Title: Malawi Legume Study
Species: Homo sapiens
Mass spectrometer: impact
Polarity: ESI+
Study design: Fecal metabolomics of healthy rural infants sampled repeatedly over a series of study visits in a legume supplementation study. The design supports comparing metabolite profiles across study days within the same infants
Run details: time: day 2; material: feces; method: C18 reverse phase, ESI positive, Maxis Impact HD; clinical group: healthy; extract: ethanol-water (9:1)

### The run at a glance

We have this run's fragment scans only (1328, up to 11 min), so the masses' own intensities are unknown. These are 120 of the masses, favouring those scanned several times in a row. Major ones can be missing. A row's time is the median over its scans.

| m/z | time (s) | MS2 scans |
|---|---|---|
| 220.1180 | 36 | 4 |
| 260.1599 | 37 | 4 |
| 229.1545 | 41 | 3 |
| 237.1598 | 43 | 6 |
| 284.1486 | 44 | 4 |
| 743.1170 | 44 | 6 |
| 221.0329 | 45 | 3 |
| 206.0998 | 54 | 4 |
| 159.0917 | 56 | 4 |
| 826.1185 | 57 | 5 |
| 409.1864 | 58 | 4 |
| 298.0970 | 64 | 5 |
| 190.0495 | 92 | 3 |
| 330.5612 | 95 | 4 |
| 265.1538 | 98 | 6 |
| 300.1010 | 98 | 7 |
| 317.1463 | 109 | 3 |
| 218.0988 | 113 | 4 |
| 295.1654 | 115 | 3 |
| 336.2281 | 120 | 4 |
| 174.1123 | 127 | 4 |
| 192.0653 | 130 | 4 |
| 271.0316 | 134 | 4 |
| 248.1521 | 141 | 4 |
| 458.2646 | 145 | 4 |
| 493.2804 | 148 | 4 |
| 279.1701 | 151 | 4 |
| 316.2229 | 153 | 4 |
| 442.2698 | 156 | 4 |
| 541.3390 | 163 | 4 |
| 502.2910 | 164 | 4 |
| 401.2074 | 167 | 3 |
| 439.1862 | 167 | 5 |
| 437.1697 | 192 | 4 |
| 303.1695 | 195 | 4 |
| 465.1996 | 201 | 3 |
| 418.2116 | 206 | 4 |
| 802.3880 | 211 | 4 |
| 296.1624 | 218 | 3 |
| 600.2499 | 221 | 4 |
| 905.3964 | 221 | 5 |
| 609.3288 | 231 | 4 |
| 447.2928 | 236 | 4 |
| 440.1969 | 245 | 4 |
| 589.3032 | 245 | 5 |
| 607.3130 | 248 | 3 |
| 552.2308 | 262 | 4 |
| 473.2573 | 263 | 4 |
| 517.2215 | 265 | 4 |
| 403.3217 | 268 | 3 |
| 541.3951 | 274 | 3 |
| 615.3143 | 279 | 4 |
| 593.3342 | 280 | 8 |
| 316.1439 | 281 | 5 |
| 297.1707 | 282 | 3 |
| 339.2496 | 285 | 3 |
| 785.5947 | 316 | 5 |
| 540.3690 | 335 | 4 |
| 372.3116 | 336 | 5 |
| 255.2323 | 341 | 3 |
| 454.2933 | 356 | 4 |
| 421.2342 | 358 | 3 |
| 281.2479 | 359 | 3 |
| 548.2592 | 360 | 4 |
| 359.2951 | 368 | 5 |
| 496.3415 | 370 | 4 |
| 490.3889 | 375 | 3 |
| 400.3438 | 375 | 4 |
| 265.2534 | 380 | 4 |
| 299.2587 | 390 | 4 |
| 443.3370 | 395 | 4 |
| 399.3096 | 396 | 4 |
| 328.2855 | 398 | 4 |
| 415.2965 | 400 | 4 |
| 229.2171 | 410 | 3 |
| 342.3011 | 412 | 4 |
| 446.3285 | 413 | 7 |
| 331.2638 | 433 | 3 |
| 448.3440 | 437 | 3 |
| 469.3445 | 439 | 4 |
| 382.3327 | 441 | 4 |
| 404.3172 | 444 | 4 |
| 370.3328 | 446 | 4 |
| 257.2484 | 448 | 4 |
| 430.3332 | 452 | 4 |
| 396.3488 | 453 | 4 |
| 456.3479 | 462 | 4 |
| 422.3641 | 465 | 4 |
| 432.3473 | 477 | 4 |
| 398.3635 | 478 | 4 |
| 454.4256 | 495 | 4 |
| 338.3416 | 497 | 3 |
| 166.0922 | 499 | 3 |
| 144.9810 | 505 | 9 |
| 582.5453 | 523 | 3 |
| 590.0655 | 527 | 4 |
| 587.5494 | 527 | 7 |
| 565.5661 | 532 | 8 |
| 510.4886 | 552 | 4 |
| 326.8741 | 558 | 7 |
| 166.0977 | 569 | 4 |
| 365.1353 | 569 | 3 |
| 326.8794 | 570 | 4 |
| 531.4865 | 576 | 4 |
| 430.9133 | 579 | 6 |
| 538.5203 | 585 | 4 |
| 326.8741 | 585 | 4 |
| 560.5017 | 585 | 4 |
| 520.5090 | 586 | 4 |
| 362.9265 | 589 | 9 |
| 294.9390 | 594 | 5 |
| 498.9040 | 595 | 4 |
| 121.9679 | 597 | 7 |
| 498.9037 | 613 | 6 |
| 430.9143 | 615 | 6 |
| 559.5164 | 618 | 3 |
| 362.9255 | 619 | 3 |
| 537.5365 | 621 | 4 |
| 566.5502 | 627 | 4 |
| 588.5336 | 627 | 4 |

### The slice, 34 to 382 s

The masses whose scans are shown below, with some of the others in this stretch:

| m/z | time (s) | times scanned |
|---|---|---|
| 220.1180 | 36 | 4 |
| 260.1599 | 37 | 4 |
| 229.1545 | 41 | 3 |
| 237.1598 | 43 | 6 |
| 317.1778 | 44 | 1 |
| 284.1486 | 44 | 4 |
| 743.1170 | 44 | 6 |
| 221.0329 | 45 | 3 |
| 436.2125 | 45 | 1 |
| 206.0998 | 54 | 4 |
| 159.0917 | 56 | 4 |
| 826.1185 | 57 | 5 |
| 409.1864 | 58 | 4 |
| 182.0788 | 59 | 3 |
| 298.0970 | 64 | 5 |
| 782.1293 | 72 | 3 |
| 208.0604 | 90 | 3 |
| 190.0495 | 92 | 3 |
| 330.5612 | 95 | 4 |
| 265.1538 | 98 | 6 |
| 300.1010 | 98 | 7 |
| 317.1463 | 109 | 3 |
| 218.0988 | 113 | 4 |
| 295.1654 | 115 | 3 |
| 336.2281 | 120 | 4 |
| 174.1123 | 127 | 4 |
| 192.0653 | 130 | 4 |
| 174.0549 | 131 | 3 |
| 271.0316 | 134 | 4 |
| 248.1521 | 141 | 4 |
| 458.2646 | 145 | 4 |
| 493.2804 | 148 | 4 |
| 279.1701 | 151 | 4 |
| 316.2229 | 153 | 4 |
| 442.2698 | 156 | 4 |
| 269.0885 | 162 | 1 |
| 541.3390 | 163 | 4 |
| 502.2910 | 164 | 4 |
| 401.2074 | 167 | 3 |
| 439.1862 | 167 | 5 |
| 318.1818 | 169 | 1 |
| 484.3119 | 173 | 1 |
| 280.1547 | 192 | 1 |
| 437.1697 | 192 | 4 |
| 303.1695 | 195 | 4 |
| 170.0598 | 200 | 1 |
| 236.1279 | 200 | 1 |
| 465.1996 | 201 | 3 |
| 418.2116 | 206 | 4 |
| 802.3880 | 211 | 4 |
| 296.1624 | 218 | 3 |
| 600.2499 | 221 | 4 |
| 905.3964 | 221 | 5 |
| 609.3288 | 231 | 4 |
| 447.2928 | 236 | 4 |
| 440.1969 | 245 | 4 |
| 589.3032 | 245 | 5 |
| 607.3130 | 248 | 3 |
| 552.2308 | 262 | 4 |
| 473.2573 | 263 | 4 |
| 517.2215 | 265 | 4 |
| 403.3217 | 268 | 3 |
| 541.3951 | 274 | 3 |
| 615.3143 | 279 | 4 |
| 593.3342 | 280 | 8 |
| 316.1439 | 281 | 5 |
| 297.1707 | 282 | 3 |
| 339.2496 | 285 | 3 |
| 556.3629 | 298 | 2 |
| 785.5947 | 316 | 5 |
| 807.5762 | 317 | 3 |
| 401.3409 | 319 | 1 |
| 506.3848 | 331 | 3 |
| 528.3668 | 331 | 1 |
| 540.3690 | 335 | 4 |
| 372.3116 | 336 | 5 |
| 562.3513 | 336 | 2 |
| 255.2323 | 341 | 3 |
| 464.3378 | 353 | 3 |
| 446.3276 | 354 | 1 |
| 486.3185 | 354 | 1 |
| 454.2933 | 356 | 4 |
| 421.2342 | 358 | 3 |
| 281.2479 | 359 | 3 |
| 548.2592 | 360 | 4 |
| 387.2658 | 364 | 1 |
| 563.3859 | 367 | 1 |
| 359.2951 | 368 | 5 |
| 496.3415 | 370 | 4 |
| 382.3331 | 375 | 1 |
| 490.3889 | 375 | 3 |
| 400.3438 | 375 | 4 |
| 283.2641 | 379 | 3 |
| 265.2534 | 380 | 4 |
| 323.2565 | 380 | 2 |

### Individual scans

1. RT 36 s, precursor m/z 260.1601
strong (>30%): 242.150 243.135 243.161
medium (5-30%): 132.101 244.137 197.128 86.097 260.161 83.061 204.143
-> Likely formula C11H21N3O4 ([M+H]+, ion C11H22N3O4+). (p = 0.99).
Assigned peaks:
- 83.061 C4H7N2+ loss of C7H15NO4
- 86.097 C5H12N+ loss of C6H10N2O4
- 132.101 C6H14NO2+ loss of C5H8N2O2
- 197.128 C10H17N2O2+ loss of CH5NO2
- 242.150 C11H20N3O3+ loss of H2O
- 243.135 C11H19N2O4+ loss of NH3
- 260.161 precursor
Possible structures for C11H21N3O4 [M+H]+ (probability):
- Gln-Leu, CC(C)CC(NC(=O)C(N)CCC(N)=O)C(=O)O 0.06
- Gln-Ile, CCC(C)C(NC(=O)C(N)CCC(N)=O)C(=O)O 0.05
- none of these 0.89

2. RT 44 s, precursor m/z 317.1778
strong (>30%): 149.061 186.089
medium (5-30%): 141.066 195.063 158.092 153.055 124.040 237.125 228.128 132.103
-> Unknown.

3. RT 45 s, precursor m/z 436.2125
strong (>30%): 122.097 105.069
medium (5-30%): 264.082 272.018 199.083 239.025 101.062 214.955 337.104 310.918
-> Tentative composition C26H30NO5+. (p = 0.53).
Assigned peaks:
- 105.069 C8H9+
- 122.097 C8H12N+
- 199.083 C9H13NO4+•
Possible structures for C26H29NO5 [M+H]+ (probability):
- Cryogenine, COc1cc2c(cc1OC)C1CC(CC3CCCCN31)OC(=O)C=Cc1ccc(O)c-2c1 0.15
- none of these 0.85

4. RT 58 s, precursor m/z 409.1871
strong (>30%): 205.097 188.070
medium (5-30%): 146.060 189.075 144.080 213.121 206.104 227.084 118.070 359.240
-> The ion is C22H25N4O4+. (p = 0.99).
Assigned peaks:
- 144.080 C10H10N+
- 146.060 C9H8NO+
- 205.097 C11H13N2O2+

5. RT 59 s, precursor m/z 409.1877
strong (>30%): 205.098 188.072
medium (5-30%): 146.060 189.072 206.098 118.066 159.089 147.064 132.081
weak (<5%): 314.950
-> The ion is C22H25N4O4+. (p = 0.99). Class: Indoles and derivatives.
Assigned peaks:
- 118.066 C8H8N+
- 132.081 C9H10N+
- 146.060 C9H8NO+
- 159.089 C5H11N4O2+
- 188.072 C11H10NO2+
- 189.072 C15H9+
- 205.098 C11H13N2O2+
- 206.098 C15H12N+

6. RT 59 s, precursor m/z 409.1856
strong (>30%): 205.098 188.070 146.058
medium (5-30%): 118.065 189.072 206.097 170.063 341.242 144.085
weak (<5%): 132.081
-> The ion is C22H25N4O4+. (p = 0.99).
Assigned peaks:
- 118.065 C8H8N+
- 132.081 C9H10N+
- 188.070 C11H10NO2+
- 205.098 C11H13N2O2+
- 206.097 C15H12N+

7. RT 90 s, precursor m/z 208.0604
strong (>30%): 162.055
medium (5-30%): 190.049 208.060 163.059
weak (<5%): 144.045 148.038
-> Likely formula C10H9NO4 ([M+H]+, ion C10H10NO4+). (p = 0.98).
Assigned peaks:
- 162.055 C9H8NO2+ loss of CH2O2
- 190.049 C10H8NO3+ loss of H2O
- 208.060 precursor
Possible structures for C10H9NO4 [M+H]+ (probability):
- 2-(6-hydroxy-2-oxo-1,3-dihydroindol-3-yl)acetic acid, O=C(O)CC1C(=O)Nc2cc(O)ccc21 0.08
- 2-(7-hydroxy-2-oxo-1,3-dihydroindol-3-yl)acetic acid, O=C(O)CC1C(=O)Nc2c(O)cccc21 0.07
- 2-(5-hydroxy-2-oxo-1,3-dihydroindol-3-yl)acetic acid, O=C(O)CC1C(=O)Nc2ccc(O)cc21 (in silico) 0.05
- none of these 0.80

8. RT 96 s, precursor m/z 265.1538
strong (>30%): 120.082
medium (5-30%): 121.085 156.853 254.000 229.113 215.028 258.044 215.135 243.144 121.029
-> Likely formula C14H20N2O3 ([M+H]+, ion C14H21N2O3+). (p = 0.91).
Assigned peaks:
- 120.082 C8H10N+ loss of C6H11NO3
- 121.029 C7H5O2+ loss of C7H16N2O
Possible structures for C14H20N2O3 [M+H]+ (probability):
- Phenylalanylvaline, CC(C)C(NC(=O)C(N)Cc1ccccc1)C(=O)O 0.31
- none of these 0.69

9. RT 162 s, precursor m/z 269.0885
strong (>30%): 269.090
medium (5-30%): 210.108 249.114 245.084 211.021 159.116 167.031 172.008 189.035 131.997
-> The ion is C13H14N2NaO3+. Another ion of the same compound would help confirm this.

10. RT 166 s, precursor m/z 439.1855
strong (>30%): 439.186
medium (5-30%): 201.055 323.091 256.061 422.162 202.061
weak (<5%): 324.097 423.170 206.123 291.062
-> The ion is C24H27N2O6+. (p = 0.94).
Assigned peaks:
- 201.055 C12H9O3+
- 256.061 C14H10NO4+ loss of C10H17NO2
- 291.062 C13H11N2O6+ loss of C11H16
- 323.091 C19H15O5+ loss of C5H12N2O
- 422.162 C24H24NO6+ loss of NH3
- 423.170 C24H25NO6+•
- 439.186 precursor

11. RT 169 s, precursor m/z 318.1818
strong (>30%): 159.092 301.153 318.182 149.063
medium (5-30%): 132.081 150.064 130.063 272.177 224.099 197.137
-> Likely formula C17H23N3O3 ([M+H]+, ion C17H24N3O3+). (p = 0.98). Class: Carboxylic acids and derivatives.
Assigned peaks:
- 132.081 C9H10N+ loss of C8H14N2O3
- 159.092 C10H11N2+ loss of C7H13NO3
- 272.177 C16H22N3O+ loss of CH2O2
- 318.182 precursor
Possible structures for C17H23N3O3 [M+H]+ (probability):
- tryptophylisoleucine, CCC(C)C(NC(=O)C(N)Cc1c[nH]c2ccccc12)C(=O)O 0.39
- CC(C)CC(NC(=O)C(N)Cc1c[nH]c2ccccc12)C(=O)O 0.14
- none of these 0.47

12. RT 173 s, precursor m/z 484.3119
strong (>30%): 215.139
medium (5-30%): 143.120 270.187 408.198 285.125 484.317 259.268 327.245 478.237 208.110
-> No annotation.

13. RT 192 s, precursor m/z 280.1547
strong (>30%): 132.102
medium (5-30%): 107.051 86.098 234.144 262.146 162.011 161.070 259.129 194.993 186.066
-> The ion is C15H22NO4+. (p = 0.97). Class: Carboxylic acids and derivatives.
Assigned peaks:
- 86.098 C5H12N+ loss of C10H10O4
- 132.102 C6H14NO2+ loss of C9H8O2
- 262.146 C15H20NO3+ loss of H2O

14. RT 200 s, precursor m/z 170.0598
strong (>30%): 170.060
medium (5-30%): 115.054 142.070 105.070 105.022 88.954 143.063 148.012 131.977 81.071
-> Tentative composition C11H8NO+.

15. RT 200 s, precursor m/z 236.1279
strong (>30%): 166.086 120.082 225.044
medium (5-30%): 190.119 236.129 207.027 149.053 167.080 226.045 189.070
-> Likely formula C13H17NO3 ([M+H]+, ion C13H18NO3+). (p = 0.95).
Assigned peaks:
- 120.082 C8H10N+ loss of C5H8O3
- 166.086 C9H12NO2+ loss of C4H6O
- 236.129 precursor
Possible structures for C13H17NO3 [M+H]+ (probability):
- Phe-C4:0, CCCC(=O)NC(Cc1ccccc1)C(=O)O 0.20
- 2-(2-methylpropanoylamino)-3-phenylpropanoic acid, CC(C)C(=O)NC(Cc1ccccc1)C(=O)O 0.12
- none of these 0.68

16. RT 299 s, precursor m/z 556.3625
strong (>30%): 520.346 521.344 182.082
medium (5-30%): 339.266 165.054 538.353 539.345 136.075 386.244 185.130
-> The ion is C33H50NO6+. (p = 0.96).
Assigned peaks:
- 182.082 C9H12NO3+
- 386.244 C24H34O4+•
- 520.346 C33H46NO4+ loss of 2 H2O
- 538.353 C33H48NO5+ loss of H2O
Possible structures for C33H49NO6 [M+H]+ (probability):
- Tyr-DCA, CC(CCC(=O)NC(Cc1ccc(O)cc1)C(=O)O)C1CCC2C3CCC4CC(O)CCC4(C)C3CC(O)C12C 0.17
- Tyr-CDCA, CC(CCC(=O)NC(Cc1ccc(O)cc1)C(=O)O)C1CCC2C3C(O)CC4CC(O)CCC4(C)C3CCC12C 0.06
- none of these 0.77

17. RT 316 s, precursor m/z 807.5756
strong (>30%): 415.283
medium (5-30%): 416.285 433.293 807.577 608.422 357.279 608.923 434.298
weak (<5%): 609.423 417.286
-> The ion is C48H80NaO8+. (p = 1.00) Class: Steroids and steroid derivatives.

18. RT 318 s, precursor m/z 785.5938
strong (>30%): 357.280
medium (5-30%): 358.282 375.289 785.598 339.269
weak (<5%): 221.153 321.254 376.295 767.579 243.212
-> The ion is C48H81O8+. (p = 1.00).
Assigned peaks:
- 221.153 C14H21O2+
- 339.269 C24H35O+
- 357.280 C24H37O2+
- 375.289 C24H39O3+
- 785.598 precursor

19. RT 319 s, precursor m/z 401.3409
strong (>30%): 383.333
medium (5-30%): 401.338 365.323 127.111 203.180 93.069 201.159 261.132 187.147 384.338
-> The ion is C27H45O2+. (p = 0.99).
Assigned peaks:
- 93.069 C7H9+
- 127.111 C8H15O+
- 187.147 C14H19+
- 203.180 C15H23+ loss of C12H22O2
- 365.323 C27H41+ loss of 2 H2O
- 383.333 C27H43O+ loss of H2O
- 401.338 precursor
Possible structures for C27H44O2 [M+H]+ (probability):
- alfacalcidol, C=C1C(=CC=C2CCCC3(C)C2CCC3C(C)CCCC(C)C)CC(O)CC1O 0.46
- 3beta-hydroxy-5-cholesten-26-al, CC(C=O)CCCC(C)C1CCC2C3CC=C4CC(O)CCC4(C)C3CCC12C 0.07
- 25-epoxycholesterol, CC(CCC1OC1(C)C)C1CCC2C3CC=C4CC(O)CCC4(C)C3CCC12C 0.06
- none of these 0.41

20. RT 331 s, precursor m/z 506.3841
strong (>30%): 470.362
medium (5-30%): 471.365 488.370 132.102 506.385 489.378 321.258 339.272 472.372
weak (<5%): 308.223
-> [M+H]+ of C30H51NO5; a weak lead is leucinodeoxycholic acid, CC(C)CC(NC(=O)CCC(C)C1CCC2C3CCC4CC(O)CCC4(C)C3CC(O)C12C)C(=O)O or something close to it. (p = 0.51).
Assigned peaks:
- 132.102 C6H14NO2+
- 470.362 C30H48NO3+ loss of 2 H2O
- 506.385 precursor
Possible structures for C30H51NO5 [M+H]+ (probability):
- leucinodeoxycholic acid, CC(C)CC(NC(=O)CCC(C)C1CCC2C3CCC4CC(O)CCC4(C)C3CC(O)C12C)C(=O)O 0.43
- Ile-DCA, CCC(C)C(NC(=O)CCC(C)C1CCC2C3CCC4CC(O)CCC4(C)C3CC(O)C12C)C(=O)O 0.07
- none of these 0.50

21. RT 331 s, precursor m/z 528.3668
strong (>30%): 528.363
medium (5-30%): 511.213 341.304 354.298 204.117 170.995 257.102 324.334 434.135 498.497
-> Comes out with scan 20, and together they fit one molecule, C30H51NO5, as [M+H]+ there and [M+Na]+ here. That would make the ion C30H51NNaO5+.

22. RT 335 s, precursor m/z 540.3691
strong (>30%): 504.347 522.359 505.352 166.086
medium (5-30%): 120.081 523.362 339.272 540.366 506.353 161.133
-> Phe-DCA, CC(CCC(=O)NC(Cc1ccccc1)C(=O)O)C1CCC2C3CCC4CC(O)CCC4(C)C3CC(O)C12C or a close isomer (C33H49NO5, [M+H]+). (p = 0.91).
Assigned peaks:
- 120.081 C8H10N+
- 161.133 C12H17+
- 166.086 C9H12NO2+
- 339.272 C24H35O+
- 504.347 C33H46NO3+ loss of 2 H2O
- 522.359 C33H48NO4+ loss of H2O
- 540.366 precursor

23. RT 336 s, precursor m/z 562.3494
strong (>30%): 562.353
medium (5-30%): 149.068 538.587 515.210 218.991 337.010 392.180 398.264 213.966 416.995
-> Appears at about the same time as scan 22, and together they fit one molecule, C33H49NO5, as [M+H]+ there and [M+Na]+ here. So this ion is probably C33H49NNaO5+.

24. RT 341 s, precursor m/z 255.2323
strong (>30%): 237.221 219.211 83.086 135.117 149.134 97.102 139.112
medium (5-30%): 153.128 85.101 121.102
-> The ion is C16H31O2+. (p = 1.00).
Assigned peaks:
- 83.086 C6H11+ loss of C10H20O2
- 85.101 C6H13+ loss of C10H18O2
- 97.102 C7H13+ loss of C9H18O2
- 121.102 C9H13+
- 135.117 C10H15+
- 139.112 C9H15O+ loss of C7H16O
- 153.128 C10H17O+ loss of C6H14O
- 219.211 C16H27+ loss of 2 H2O
- 237.221 C16H29O+ loss of H2O

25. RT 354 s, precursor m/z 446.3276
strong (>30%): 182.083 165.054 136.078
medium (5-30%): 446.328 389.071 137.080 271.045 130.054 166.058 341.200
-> The ion is C27H44NO4+. (p = 1.00). Class: Carboxylic acids and derivatives.
Assigned peaks:
- 165.054 C9H9O3+
- 182.083 C9H12NO3+
- 446.328 precursor

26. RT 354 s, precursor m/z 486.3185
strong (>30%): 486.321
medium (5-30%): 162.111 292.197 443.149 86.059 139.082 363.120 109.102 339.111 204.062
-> The ion is C27H45NNaO5+. Another ion of the same compound would help confirm this.

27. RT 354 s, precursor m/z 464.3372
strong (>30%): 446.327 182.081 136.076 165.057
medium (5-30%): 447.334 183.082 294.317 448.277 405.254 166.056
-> The ion is C27H46NO5+. (p = 0.99).
Assigned peaks:
- 136.076 C8H10NO+
- 165.057 C12H7N+•
- 182.081 C9H12NO3+
- 294.317 C20H40N+ loss of C7H6O5
- 446.327 C27H44NO4+ loss of H2O
- 447.334 C27H45NO4+•

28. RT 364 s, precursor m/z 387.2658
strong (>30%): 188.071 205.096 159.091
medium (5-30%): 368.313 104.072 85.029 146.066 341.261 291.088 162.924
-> Likely N-Lauroyl Tryptophan, CCCCCCCCCCCC(=O)NC(Cc1c[nH]c2ccccc12)C(=O)O or a close isomer (C23H34N2O3, [M+H]+). (p = 0.74).
Assigned peaks:
- 85.029 C4H5O2+
- 104.072 C4H10NO2+
- 159.091 C10H11N2+
- 188.071 C11H10NO2+ loss of C12H25NO
- 341.261 C22H33N2O+ loss of CH2O2
Possible structures for C23H34N2O3 [M+H]+ (probability):
- N-Lauroyl Tryptophan, CCCCCCCCCCCC(=O)NC(Cc1c[nH]c2ccccc12)C(=O)O 0.23
- none of these 0.77

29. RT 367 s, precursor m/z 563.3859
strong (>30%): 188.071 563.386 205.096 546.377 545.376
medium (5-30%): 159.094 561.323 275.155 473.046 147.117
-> Losses from the precursor: H2O to 545.376. By mass alone: 147.117 C11H15+. Tentative formulas, best first: C28H56N2O7P+ 0.09.

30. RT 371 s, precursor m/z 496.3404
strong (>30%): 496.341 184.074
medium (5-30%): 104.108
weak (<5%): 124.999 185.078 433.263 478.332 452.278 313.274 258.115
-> LPC 16:0, C24H50NO7P, [M+H]+; lysophosphatidylcholine by its class-specific fragments.
Assigned peaks:
- 104.108 C5H14NO+
- 124.999 C2H6O4P+
- 184.074 C5H15NO4P+
- 478.332 C24H49NO6P+ loss of H2O
- 496.341 precursor

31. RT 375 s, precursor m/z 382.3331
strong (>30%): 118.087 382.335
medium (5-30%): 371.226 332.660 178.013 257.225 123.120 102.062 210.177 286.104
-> Likely formula C23H43NO3 ([M+H]+, ion C23H44NO3+). (p = 0.94). Class: Carboxylic acids and derivatives.
Assigned peaks:
- 118.087 C5H12NO2+
- 382.335 precursor

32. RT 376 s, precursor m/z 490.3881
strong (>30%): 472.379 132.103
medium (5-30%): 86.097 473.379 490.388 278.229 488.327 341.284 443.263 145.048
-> Likely formula C30H51NO4 ([M+H]+, ion C30H52NO4+). (p = 0.76).
Assigned peaks:
- 86.097 C5H12N+
- 132.103 C6H14NO2+
- 341.284 C24H37O+ loss of C6H15NO3
- 472.379 C30H50NO3+ loss of H2O
- 490.388 precursor
Possible structures for C30H51NO4 [M+H]+ (probability):
- leucinolithocholic acid, CC(C)CC(NC(=O)CCC(C)C1CCC2C3CCC4CC(O)CCC4(C)C3CCC12C)C(=O)O 0.10
- isoleucinolithocholic acid, CCC(C)C(NC(=O)CCC(C)C1CCC2C3CCC4CC(O)CCC4(C)C3CCC12C)C(=O)O 0.08
- none of these 0.82

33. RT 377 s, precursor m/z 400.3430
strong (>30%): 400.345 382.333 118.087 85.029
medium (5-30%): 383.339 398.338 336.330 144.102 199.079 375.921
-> The ion is C23H46NO4+. (p = 0.99).
Assigned peaks:
- 85.029 C4H5O2+
- 118.087 C5H12NO2+
- 144.102 C7H14NO2+
- 382.333 C23H44NO3+ loss of H2O
- 400.345 precursor

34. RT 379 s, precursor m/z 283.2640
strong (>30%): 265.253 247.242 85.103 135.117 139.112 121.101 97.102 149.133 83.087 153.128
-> The ion is C18H35O2+. (p = 1.00).
Assigned peaks:
- 83.087 C6H11+
- 85.103 C6H13+ loss of C12H22O2
- 97.102 C7H13+ loss of C11H22O2
- 121.101 C9H13+
- 135.117 C10H15+
- 139.112 C9H15O+ loss of C9H20O
- 149.133 C11H17+
- 153.128 C10H17O+ loss of C8H18O
- 247.242 C18H31+ loss of 2 H2O
- 265.253 C18H33O+ loss of H2O

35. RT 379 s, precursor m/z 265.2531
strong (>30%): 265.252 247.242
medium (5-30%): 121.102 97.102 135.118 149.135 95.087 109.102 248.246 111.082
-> The ion is C18H33O+. (p = 1.00).
Assigned peaks:
- 95.087 C7H11+ loss of C11H22O
- 97.102 C7H13+ loss of C11H20O
- 109.102 C8H13+ loss of C10H20O
- 121.102 C9H13+ loss of C9H20O
- 135.118 C10H15+ loss of C8H18O
- 247.242 C18H31+ loss of H2O
- 265.252 precursor

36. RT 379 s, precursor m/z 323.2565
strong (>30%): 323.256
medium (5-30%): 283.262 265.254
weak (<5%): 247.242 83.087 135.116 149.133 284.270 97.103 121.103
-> Tentative composition C18H36NaO3+. (p = 0.85).
Assigned peaks:
- 149.133 C11H17+
- 265.254 C18H33O+
- 283.262 C18H35O2+ loss of HNaO
- 323.256 precursor

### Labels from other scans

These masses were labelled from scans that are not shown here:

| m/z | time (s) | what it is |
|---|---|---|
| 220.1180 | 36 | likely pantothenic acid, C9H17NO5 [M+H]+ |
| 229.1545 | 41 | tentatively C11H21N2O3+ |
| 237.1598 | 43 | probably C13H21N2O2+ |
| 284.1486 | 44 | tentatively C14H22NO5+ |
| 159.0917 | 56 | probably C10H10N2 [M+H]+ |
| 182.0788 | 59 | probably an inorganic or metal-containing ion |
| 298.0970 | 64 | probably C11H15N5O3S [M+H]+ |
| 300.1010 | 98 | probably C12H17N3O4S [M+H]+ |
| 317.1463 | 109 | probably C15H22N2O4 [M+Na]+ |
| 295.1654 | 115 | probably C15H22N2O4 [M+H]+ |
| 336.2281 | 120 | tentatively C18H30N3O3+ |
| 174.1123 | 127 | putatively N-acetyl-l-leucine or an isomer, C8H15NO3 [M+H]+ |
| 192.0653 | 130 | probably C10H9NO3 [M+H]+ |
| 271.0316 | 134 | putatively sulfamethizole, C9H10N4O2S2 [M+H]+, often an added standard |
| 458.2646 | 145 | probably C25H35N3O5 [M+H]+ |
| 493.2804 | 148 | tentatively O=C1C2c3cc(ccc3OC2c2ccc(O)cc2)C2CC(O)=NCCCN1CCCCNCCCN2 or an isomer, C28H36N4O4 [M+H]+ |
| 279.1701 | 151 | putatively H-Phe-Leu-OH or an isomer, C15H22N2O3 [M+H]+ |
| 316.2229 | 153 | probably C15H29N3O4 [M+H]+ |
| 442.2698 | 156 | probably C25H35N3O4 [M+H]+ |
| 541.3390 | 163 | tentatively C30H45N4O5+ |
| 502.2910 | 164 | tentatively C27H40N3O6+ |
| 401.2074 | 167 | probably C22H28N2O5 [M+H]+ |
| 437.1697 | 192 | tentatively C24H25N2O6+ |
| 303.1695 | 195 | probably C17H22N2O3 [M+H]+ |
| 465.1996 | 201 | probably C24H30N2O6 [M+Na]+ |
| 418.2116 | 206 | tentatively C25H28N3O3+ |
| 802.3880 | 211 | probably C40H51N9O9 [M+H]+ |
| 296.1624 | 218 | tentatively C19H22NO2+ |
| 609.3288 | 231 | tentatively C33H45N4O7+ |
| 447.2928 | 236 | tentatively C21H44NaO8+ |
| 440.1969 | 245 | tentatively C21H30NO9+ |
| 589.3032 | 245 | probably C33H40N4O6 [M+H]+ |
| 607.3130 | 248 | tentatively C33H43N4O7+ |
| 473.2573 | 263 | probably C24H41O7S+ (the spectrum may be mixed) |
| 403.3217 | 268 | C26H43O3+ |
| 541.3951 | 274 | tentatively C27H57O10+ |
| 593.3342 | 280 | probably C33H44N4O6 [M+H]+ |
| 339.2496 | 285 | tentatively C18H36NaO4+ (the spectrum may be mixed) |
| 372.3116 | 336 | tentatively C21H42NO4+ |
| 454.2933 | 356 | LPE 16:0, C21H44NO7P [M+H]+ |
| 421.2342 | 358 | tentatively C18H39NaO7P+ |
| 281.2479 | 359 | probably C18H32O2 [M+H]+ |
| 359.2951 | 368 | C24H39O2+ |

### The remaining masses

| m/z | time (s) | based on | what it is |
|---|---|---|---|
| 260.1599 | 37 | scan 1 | probably C11H21N3O4 [M+H]+ |
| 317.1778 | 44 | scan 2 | not assigned |
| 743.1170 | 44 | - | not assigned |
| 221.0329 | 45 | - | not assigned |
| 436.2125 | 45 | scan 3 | tentatively C26H30NO5+ |
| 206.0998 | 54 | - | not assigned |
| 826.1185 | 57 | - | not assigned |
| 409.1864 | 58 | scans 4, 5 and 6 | C22H25N4O4+ |
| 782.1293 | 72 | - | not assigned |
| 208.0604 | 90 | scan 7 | probably C10H9NO4 [M+H]+ |
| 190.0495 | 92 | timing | probably [M+H-H2O]+ of the molecule that gives 208.0604 (C10H9NO4) |
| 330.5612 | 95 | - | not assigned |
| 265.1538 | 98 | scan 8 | probably C14H20N2O3 [M+H]+ |
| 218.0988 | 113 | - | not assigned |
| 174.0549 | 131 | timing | probably [M+H-H2O]+ of the molecule that gives 192.0653 (C10H9NO3) |
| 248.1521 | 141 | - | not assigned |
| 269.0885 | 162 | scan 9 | probably C13H14N2NaO3+ |
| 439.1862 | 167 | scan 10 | C24H27N2O6+ |
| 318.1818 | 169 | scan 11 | probably C17H23N3O3 [M+H]+ |
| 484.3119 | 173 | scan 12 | not assigned |
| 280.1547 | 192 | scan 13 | C15H22NO4+ |
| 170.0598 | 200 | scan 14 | tentatively C11H8NO+ |
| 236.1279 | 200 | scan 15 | probably C13H17NO3 [M+H]+ |
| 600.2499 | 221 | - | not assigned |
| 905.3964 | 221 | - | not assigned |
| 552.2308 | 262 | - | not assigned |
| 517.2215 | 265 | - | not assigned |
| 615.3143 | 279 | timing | probably [M+Na]+ of the molecule that gives 593.3342 (C33H44N4O6) |
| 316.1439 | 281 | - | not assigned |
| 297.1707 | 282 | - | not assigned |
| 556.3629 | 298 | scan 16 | C33H50NO6+ |
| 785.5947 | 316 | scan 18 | C48H81O8+ |
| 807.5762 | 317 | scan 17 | C48H80NaO8+ |
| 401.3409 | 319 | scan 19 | C27H45O2+ |
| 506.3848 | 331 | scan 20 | tentatively leucinodeoxycholic acid or an isomer, C30H51NO5 [M+H]+ |
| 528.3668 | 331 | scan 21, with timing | probably [M+Na]+ of the molecule that gives 506.3848 (tentatively leucinodeoxycholic acid or an isomer) |
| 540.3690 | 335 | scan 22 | Phe-DCA or an isomer, C33H49NO5 [M+H]+ |
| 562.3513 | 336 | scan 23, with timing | probably [M+Na]+ of the molecule that gives 540.3690 (Phe-DCA or an isomer) |
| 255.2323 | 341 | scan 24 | C16H31O2+ |
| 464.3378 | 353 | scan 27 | C27H46NO5+ |
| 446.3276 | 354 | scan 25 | C27H44NO4+ |
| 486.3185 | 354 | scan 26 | probably C27H45NNaO5+ |
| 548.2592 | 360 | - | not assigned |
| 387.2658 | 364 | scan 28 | likely N-Lauroyl Tryptophan or an isomer, C23H34N2O3 [M+H]+ |
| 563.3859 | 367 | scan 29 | not assigned |
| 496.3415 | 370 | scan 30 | LPC 16:0, C24H50NO7P [M+H]+ |
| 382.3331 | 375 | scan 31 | probably C23H43NO3 [M+H]+ |
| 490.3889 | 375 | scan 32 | probably C30H51NO4 [M+H]+ |
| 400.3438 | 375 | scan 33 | C23H46NO4+ |
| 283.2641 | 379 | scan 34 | C18H35O2+ |
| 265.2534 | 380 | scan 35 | C18H33O+ |
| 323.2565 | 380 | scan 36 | tentatively C18H36NaO3+ |

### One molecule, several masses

- At 90 s, 2 masses probably come from one molecule, C10H9NO4: 208.0604 [M+H]+ and 190.0495 [M+H-H2O]+.
- At 130 s, 2 masses probably come from one molecule, C10H9NO3: 192.0653 [M+H]+ and 174.0549 [M+H-H2O]+.
- At 280 s, 2 masses probably come from one molecule, C33H44N4O6: 593.3342 [M+H]+ and 615.3143 [M+Na]+.
- At 331 s, 2 masses probably come from one molecule, tentatively leucinodeoxycholic acid or an isomer (C30H51NO5): 506.3848 [M+H]+ and 528.3668 [M+Na]+.
- At 335 s, 2 masses probably come from one molecule, Phe-DCA or an isomer (C33H49NO5): 540.3690 [M+H]+ and 562.3513 [M+Na]+.